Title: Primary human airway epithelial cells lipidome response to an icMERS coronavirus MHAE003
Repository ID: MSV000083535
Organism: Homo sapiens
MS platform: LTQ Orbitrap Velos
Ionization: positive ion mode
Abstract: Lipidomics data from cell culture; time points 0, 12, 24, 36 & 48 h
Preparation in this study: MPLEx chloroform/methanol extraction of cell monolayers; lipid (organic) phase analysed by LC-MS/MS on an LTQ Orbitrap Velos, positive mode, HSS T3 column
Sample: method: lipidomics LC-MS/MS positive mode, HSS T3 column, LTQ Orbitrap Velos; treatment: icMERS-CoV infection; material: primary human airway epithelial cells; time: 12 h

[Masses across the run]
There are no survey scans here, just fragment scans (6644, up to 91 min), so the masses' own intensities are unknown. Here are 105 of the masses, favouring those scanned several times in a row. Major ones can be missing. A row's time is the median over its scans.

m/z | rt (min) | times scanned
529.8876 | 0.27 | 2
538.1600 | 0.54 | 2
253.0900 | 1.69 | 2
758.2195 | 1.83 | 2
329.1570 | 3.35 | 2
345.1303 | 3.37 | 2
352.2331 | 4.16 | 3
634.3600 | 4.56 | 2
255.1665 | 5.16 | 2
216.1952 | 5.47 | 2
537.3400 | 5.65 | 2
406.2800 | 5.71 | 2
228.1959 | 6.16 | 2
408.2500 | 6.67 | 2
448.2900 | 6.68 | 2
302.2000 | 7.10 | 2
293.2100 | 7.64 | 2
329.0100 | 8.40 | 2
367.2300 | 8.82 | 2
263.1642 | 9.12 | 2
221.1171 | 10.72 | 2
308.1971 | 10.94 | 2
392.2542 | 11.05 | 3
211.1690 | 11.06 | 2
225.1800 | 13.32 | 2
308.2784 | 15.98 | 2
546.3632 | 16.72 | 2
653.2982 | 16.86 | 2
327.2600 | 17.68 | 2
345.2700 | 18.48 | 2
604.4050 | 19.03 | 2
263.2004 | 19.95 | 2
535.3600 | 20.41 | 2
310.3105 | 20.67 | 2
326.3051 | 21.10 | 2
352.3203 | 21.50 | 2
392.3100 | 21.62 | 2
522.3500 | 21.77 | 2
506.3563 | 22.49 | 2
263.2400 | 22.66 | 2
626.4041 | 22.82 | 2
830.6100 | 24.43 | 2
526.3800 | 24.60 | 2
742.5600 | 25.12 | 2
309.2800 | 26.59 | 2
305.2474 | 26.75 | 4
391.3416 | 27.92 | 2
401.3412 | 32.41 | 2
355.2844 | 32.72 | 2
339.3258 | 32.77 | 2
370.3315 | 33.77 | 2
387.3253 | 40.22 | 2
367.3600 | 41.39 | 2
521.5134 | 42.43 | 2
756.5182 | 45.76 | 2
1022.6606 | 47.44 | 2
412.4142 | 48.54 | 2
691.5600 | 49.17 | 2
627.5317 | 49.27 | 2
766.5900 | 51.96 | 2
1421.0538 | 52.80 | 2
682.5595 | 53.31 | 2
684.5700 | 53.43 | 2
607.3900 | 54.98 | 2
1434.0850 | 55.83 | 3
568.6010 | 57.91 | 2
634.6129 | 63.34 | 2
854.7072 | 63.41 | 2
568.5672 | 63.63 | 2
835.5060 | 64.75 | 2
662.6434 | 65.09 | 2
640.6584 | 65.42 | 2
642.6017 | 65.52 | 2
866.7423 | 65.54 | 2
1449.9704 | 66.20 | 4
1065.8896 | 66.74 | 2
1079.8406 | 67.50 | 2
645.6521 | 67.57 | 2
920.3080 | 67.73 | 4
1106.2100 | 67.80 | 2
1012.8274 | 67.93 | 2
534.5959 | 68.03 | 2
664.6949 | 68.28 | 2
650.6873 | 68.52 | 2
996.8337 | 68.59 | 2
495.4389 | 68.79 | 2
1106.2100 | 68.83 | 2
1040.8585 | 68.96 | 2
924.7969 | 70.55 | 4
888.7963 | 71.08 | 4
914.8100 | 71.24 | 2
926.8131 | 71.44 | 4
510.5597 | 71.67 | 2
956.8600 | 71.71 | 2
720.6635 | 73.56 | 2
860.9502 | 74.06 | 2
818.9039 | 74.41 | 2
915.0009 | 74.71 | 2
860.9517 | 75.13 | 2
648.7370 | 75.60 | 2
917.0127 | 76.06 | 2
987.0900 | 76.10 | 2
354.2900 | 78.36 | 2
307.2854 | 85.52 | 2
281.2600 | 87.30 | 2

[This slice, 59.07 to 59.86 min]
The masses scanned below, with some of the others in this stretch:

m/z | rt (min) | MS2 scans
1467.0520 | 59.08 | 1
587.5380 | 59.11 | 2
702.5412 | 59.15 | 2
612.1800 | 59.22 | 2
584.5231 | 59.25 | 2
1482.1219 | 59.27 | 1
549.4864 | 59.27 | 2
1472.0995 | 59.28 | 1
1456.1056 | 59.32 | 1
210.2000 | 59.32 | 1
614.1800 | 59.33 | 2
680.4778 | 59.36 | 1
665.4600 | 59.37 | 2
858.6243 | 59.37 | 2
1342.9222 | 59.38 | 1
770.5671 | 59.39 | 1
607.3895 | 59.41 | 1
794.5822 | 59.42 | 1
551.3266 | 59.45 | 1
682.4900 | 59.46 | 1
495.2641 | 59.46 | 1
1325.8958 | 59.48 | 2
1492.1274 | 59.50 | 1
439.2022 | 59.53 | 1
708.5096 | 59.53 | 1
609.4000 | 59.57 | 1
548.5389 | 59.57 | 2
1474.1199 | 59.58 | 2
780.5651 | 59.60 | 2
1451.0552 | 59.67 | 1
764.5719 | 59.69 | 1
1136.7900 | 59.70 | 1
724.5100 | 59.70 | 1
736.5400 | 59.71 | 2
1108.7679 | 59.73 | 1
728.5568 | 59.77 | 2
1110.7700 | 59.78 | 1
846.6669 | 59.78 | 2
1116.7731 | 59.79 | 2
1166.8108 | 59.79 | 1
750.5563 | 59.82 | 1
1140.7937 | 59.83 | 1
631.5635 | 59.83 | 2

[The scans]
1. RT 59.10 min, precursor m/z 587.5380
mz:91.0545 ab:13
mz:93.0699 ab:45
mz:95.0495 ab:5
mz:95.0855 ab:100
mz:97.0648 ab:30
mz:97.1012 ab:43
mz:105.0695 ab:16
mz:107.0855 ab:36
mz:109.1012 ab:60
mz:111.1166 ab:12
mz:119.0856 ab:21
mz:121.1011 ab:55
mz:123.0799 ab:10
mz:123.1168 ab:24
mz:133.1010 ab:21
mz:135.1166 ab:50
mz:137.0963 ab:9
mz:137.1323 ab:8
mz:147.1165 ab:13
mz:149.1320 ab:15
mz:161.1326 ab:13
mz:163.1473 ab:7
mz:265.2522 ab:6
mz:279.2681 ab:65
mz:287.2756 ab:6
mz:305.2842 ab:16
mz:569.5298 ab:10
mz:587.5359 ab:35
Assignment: Best ion formula, uncertain: C39H71O3+.
Peak assignments:
91.0545 C7H7+
93.0699 C7H9+
95.0495 C6H7O+
95.0855 C7H11+
97.0648 C6H9O+
97.1012 C7H13+
105.0695 C8H9+
107.0855 C8H11+
109.1012 C8H13+
111.1166 C8H15+
119.0856 C9H11+
121.1011 C9H13+
123.0799 C8H11O+
123.1168 C9H15+
133.1010 C10H13+
135.1166 C10H15+
137.0963 C9H13O+
137.1323 C10H17+
147.1165 C11H15+
149.1320 C11H17+
161.1326 C12H17+
163.1473 C12H19+
265.2522 C18H33O+
279.2681 C19H35O+
305.2842 C21H37O+
569.5298 C39H69O2+ (loss of H2O)
587.5359 C39H71O3+ (precursor)

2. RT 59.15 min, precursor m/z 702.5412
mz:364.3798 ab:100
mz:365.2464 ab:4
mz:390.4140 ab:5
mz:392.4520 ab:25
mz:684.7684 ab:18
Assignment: Best ion formula, uncertain: C39H77NO7P+. A better scan would help confirm this. Much of the strong signal is not assigned to this ion.

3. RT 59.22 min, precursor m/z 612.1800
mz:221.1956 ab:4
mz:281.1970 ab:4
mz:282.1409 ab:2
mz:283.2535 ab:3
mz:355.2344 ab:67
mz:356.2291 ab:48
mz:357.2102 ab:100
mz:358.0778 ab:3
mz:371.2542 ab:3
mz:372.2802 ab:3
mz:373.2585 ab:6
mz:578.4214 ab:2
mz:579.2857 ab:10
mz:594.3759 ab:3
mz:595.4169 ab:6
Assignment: Likely siloxane background ion. A better scan would help confirm this.

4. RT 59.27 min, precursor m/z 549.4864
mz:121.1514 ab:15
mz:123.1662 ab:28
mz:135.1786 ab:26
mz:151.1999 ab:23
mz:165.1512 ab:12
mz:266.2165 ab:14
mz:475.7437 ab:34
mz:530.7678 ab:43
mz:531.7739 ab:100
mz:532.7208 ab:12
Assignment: Ion formula C35H65O4+; adduct and structure open. A better scan would help confirm this.

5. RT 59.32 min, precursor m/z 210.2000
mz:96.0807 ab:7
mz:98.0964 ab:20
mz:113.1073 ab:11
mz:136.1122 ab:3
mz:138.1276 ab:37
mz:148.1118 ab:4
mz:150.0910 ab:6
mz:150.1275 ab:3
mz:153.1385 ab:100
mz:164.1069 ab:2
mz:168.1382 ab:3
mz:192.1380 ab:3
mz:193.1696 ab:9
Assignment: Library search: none. Formula: undetermined.

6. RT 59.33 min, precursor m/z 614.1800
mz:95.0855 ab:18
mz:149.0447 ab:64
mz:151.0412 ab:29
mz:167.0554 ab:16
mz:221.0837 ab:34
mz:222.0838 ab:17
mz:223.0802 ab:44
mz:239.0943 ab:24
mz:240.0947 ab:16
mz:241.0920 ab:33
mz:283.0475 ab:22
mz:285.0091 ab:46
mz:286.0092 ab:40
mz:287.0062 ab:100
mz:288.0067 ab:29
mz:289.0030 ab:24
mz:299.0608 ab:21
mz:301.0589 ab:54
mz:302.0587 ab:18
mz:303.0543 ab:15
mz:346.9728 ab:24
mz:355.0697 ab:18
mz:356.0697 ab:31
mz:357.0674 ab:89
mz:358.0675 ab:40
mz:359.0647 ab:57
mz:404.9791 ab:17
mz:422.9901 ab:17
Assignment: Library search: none. Formula: undetermined. Low-mass fragments fit 95.0855 C7H11+.

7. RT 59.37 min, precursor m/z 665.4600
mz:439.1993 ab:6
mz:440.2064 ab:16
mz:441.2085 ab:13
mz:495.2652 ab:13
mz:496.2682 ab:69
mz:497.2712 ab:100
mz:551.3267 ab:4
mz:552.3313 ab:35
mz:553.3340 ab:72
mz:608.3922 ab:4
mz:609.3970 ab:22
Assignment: Best ion formula, uncertain: C42H64O4P+. What was isolated is the M+2 isotope of that ion.

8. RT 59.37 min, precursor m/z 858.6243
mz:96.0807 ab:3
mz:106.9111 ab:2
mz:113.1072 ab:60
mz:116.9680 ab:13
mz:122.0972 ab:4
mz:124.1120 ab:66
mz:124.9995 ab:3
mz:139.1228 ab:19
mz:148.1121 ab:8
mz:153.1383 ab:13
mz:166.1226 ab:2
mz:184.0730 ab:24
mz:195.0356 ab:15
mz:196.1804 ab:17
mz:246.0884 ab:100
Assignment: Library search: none. Formula: undetermined. Low-mass fragments fit 153.1383 C9H17N2+, 148.1121 C10H14N+, 139.1228 C8H15N2+, 124.1120 C8H14N+, 113.1072 C6H13N2+.

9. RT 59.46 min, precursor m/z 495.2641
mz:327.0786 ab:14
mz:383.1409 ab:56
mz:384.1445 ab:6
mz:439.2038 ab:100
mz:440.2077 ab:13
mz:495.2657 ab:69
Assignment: Tentatively tris(4-tert-butylphenyl) phosphate, CC(C)(C)c1ccc(OP(=O)(Oc2ccc(C(C)(C)C)cc2)Oc2ccc(C(C)(C)C)cc2)cc1 (C30H39O4P, [M+H]+). Likely class: Organic phosphoric acids and derivatives.
Candidates for C30H39O4P [M+H]+, with the chance of each:
54% tris(4-tert-butylphenyl) phosphate, CC(C)(C)c1ccc(OP(=O)(Oc2ccc(C(C)(C)C)cc2)Oc2ccc(C(C)(C)C)cc2)cc1
9% Tris(tert-butylphenyl) phosphate, CC(C)(C)c1ccccc1OP(=O)(Oc1ccccc1C(C)(C)C)Oc1ccccc1C(C)(C)C
6% tris[4-(2-methylpropyl)phenyl] phosphate, CC(C)Cc1ccc(OP(=O)(Oc2ccc(CC(C)C)cc2)Oc2ccc(CC(C)C)cc2)cc1
31% other
Peak assignments:
327.0786 C18H16O4P+
383.1409 C22H24O4P+
439.2038 C26H32O4P+ (loss of C4H8)
495.2657 C30H40O4P+ (precursor)

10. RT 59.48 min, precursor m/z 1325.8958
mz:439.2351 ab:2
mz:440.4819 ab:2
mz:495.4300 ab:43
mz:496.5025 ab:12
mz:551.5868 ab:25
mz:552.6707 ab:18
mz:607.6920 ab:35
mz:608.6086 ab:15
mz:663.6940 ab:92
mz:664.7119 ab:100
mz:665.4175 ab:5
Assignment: Best ion formula, uncertain: C84H127O8P2+. Another ion of the same compound would help confirm this. Much of the strong signal is not assigned to this ion.

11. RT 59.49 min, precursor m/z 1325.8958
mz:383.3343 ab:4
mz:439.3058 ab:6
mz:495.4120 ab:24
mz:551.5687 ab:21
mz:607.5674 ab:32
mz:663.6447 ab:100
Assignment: Best ion formula, uncertain: C84H127O8P2+. Another ion of the same compound would help confirm this. Much of the strong signal is not assigned to this ion.

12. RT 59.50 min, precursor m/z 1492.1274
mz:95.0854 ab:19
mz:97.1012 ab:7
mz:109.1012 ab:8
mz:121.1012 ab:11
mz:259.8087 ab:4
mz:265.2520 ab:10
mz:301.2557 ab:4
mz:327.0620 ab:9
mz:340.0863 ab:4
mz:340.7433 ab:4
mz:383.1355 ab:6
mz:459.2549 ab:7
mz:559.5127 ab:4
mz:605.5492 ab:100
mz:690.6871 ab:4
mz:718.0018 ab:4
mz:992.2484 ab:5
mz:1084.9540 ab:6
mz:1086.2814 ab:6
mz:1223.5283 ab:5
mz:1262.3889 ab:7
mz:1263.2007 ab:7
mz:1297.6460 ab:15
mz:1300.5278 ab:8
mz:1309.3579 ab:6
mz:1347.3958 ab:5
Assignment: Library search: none. Formula: undetermined. Low-mass fragments fit 121.1012 C9H13+, 109.1012 C8H13+, 97.1012 C7H13+, 95.0854 C7H11+.

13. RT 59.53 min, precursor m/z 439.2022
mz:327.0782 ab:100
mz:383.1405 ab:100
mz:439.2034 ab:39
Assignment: C26H32O4P+; most likely C26H31O4P as [M+H]+. No structure assigned.
Peak assignments:
327.0782 C18H16O4P+
383.1405 C22H24O4P+ (loss of C4H8)
439.2034 C26H32O4P+ (precursor)

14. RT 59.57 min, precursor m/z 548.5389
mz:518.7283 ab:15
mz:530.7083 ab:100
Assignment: Ion formula C36H70NO2+; adduct and structure open. A better scan would help confirm this. Much of the strong signal is not assigned to this ion.

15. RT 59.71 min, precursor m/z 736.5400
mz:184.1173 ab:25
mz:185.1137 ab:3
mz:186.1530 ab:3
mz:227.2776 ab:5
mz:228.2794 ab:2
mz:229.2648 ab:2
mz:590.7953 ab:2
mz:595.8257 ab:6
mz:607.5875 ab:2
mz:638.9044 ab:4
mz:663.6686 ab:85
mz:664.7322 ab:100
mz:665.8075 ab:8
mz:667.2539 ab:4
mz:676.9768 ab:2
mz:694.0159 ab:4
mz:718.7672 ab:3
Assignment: Best ion formula, uncertain: C51H71NNaO+. A better scan would help confirm this. Much of the strong signal is not assigned to this ion.

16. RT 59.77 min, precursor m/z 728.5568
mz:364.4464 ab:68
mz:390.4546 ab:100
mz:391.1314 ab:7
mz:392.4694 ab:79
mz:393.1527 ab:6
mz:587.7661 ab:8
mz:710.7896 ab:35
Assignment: Ion formula C41H79NO7P+; adduct and structure open. A better scan would help confirm this. Much of the strong signal is not assigned to this ion.

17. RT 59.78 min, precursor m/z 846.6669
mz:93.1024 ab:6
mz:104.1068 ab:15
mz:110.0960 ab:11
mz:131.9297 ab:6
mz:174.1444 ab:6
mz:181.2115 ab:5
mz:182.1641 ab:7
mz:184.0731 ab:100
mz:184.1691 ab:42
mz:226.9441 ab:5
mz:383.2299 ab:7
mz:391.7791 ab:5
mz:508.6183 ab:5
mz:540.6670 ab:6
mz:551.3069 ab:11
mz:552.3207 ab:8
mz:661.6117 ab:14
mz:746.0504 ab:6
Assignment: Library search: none. Formula: undetermined. Low-mass fragments fit 110.0960 C7H12N+, 104.1068 C5H14NO+.

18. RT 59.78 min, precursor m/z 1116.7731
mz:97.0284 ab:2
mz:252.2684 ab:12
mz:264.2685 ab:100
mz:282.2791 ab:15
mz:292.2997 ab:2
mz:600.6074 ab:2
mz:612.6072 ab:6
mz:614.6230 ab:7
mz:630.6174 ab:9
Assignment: [M+H-H2O]+ of C60H111NO18; a weak lead is iGb3Cer d18:1/24:1, CCCCCCCCC=CCCCCCCCCCCCCCC(=O)NC(COC1OC(CO)C(OC2OC(CO)C(O)C(OC3OC(CO)C(O)C(O)C3O)C2O)C(O)C1O)C(O)C=CCCCCCCCCCCCCC or something close to it. Likely class: Sphingolipids.
Peak assignments:
252.2684 C17H34N+
264.2685 C18H34N+
282.2791 C18H36NO+
614.6230 C42H80NO+
630.6174 C42H80NO2+

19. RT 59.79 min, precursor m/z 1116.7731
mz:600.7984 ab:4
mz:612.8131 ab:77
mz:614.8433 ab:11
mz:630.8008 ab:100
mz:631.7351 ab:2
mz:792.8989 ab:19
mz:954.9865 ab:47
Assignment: Best ion formula, uncertain: C60H110NO17+. A better scan would help confirm this. Much of the strong signal is not assigned to this ion.

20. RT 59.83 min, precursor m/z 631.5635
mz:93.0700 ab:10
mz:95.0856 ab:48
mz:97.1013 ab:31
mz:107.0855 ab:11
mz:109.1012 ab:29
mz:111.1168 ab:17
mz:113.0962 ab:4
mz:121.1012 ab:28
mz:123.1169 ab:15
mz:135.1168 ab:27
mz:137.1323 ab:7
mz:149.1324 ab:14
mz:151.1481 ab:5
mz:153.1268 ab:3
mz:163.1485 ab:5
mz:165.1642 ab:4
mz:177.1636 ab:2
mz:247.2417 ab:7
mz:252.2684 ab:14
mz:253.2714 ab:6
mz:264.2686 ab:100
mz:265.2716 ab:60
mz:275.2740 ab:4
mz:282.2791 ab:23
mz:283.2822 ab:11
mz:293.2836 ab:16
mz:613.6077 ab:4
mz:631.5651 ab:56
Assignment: Likely inorganic or metal-containing ion. A better scan would help confirm this.

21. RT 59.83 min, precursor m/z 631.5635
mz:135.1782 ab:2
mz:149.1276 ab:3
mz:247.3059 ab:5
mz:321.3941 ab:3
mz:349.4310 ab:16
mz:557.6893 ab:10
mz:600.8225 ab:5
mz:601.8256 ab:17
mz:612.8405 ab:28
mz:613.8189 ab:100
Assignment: Likely inorganic or metal-containing ion. A better scan would help confirm this.

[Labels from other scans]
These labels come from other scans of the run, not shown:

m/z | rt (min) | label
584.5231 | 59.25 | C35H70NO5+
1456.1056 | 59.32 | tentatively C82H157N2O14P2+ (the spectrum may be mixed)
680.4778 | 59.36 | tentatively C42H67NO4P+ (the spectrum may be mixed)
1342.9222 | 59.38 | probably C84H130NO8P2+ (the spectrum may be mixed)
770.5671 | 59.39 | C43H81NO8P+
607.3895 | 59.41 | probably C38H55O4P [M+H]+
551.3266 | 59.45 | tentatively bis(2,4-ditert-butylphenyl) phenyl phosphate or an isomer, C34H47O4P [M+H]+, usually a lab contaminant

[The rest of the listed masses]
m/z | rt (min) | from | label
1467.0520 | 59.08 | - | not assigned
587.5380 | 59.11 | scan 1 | tentatively C39H71O3+
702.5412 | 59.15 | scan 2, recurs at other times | tentatively C39H77NO7P+ (the spectrum may be mixed) (perhaps background, or a peak's tail)
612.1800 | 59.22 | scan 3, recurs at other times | probably a siloxane background ion (perhaps background, or a peak's tail)
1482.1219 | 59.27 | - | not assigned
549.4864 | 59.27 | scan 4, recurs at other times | probably C35H65O4+ (perhaps background, or a peak's tail)
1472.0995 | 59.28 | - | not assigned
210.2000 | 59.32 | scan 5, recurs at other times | not assigned (perhaps background, or a peak's tail)
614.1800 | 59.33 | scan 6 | not assigned
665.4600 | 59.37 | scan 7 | perhaps an isotope peak of C42H64O4P+
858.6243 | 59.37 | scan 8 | not assigned
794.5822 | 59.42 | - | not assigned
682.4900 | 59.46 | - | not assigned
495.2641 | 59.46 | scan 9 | tentatively tris(4-tert-butylphenyl) phosphate, C30H39O4P [M+H]+, usually a lab contaminant
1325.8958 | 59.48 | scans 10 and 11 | tentatively C84H127O8P2+ (the spectrum may be mixed)
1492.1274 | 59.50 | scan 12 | not assigned
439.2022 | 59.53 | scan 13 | probably C26H31O4P [M+H]+
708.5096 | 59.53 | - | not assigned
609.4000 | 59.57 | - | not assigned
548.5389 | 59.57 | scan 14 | probably C36H70NO2+ (the spectrum may be mixed)
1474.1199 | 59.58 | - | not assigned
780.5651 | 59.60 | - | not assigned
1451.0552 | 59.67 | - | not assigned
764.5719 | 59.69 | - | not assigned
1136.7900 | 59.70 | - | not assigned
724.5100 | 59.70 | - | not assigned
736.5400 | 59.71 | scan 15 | tentatively C51H71NNaO+ (the spectrum may be mixed)
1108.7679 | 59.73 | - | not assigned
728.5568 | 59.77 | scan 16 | probably C41H79NO7P+ (the spectrum may be mixed)
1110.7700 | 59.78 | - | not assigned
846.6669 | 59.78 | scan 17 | not assigned
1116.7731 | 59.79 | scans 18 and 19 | tentatively iGb3Cer d18:1/24:1 or an isomer, C60H111NO18 [M+H-H2O]+
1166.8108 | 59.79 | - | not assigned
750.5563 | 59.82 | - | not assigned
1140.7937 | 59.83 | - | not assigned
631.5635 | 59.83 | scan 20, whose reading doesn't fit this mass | not assigned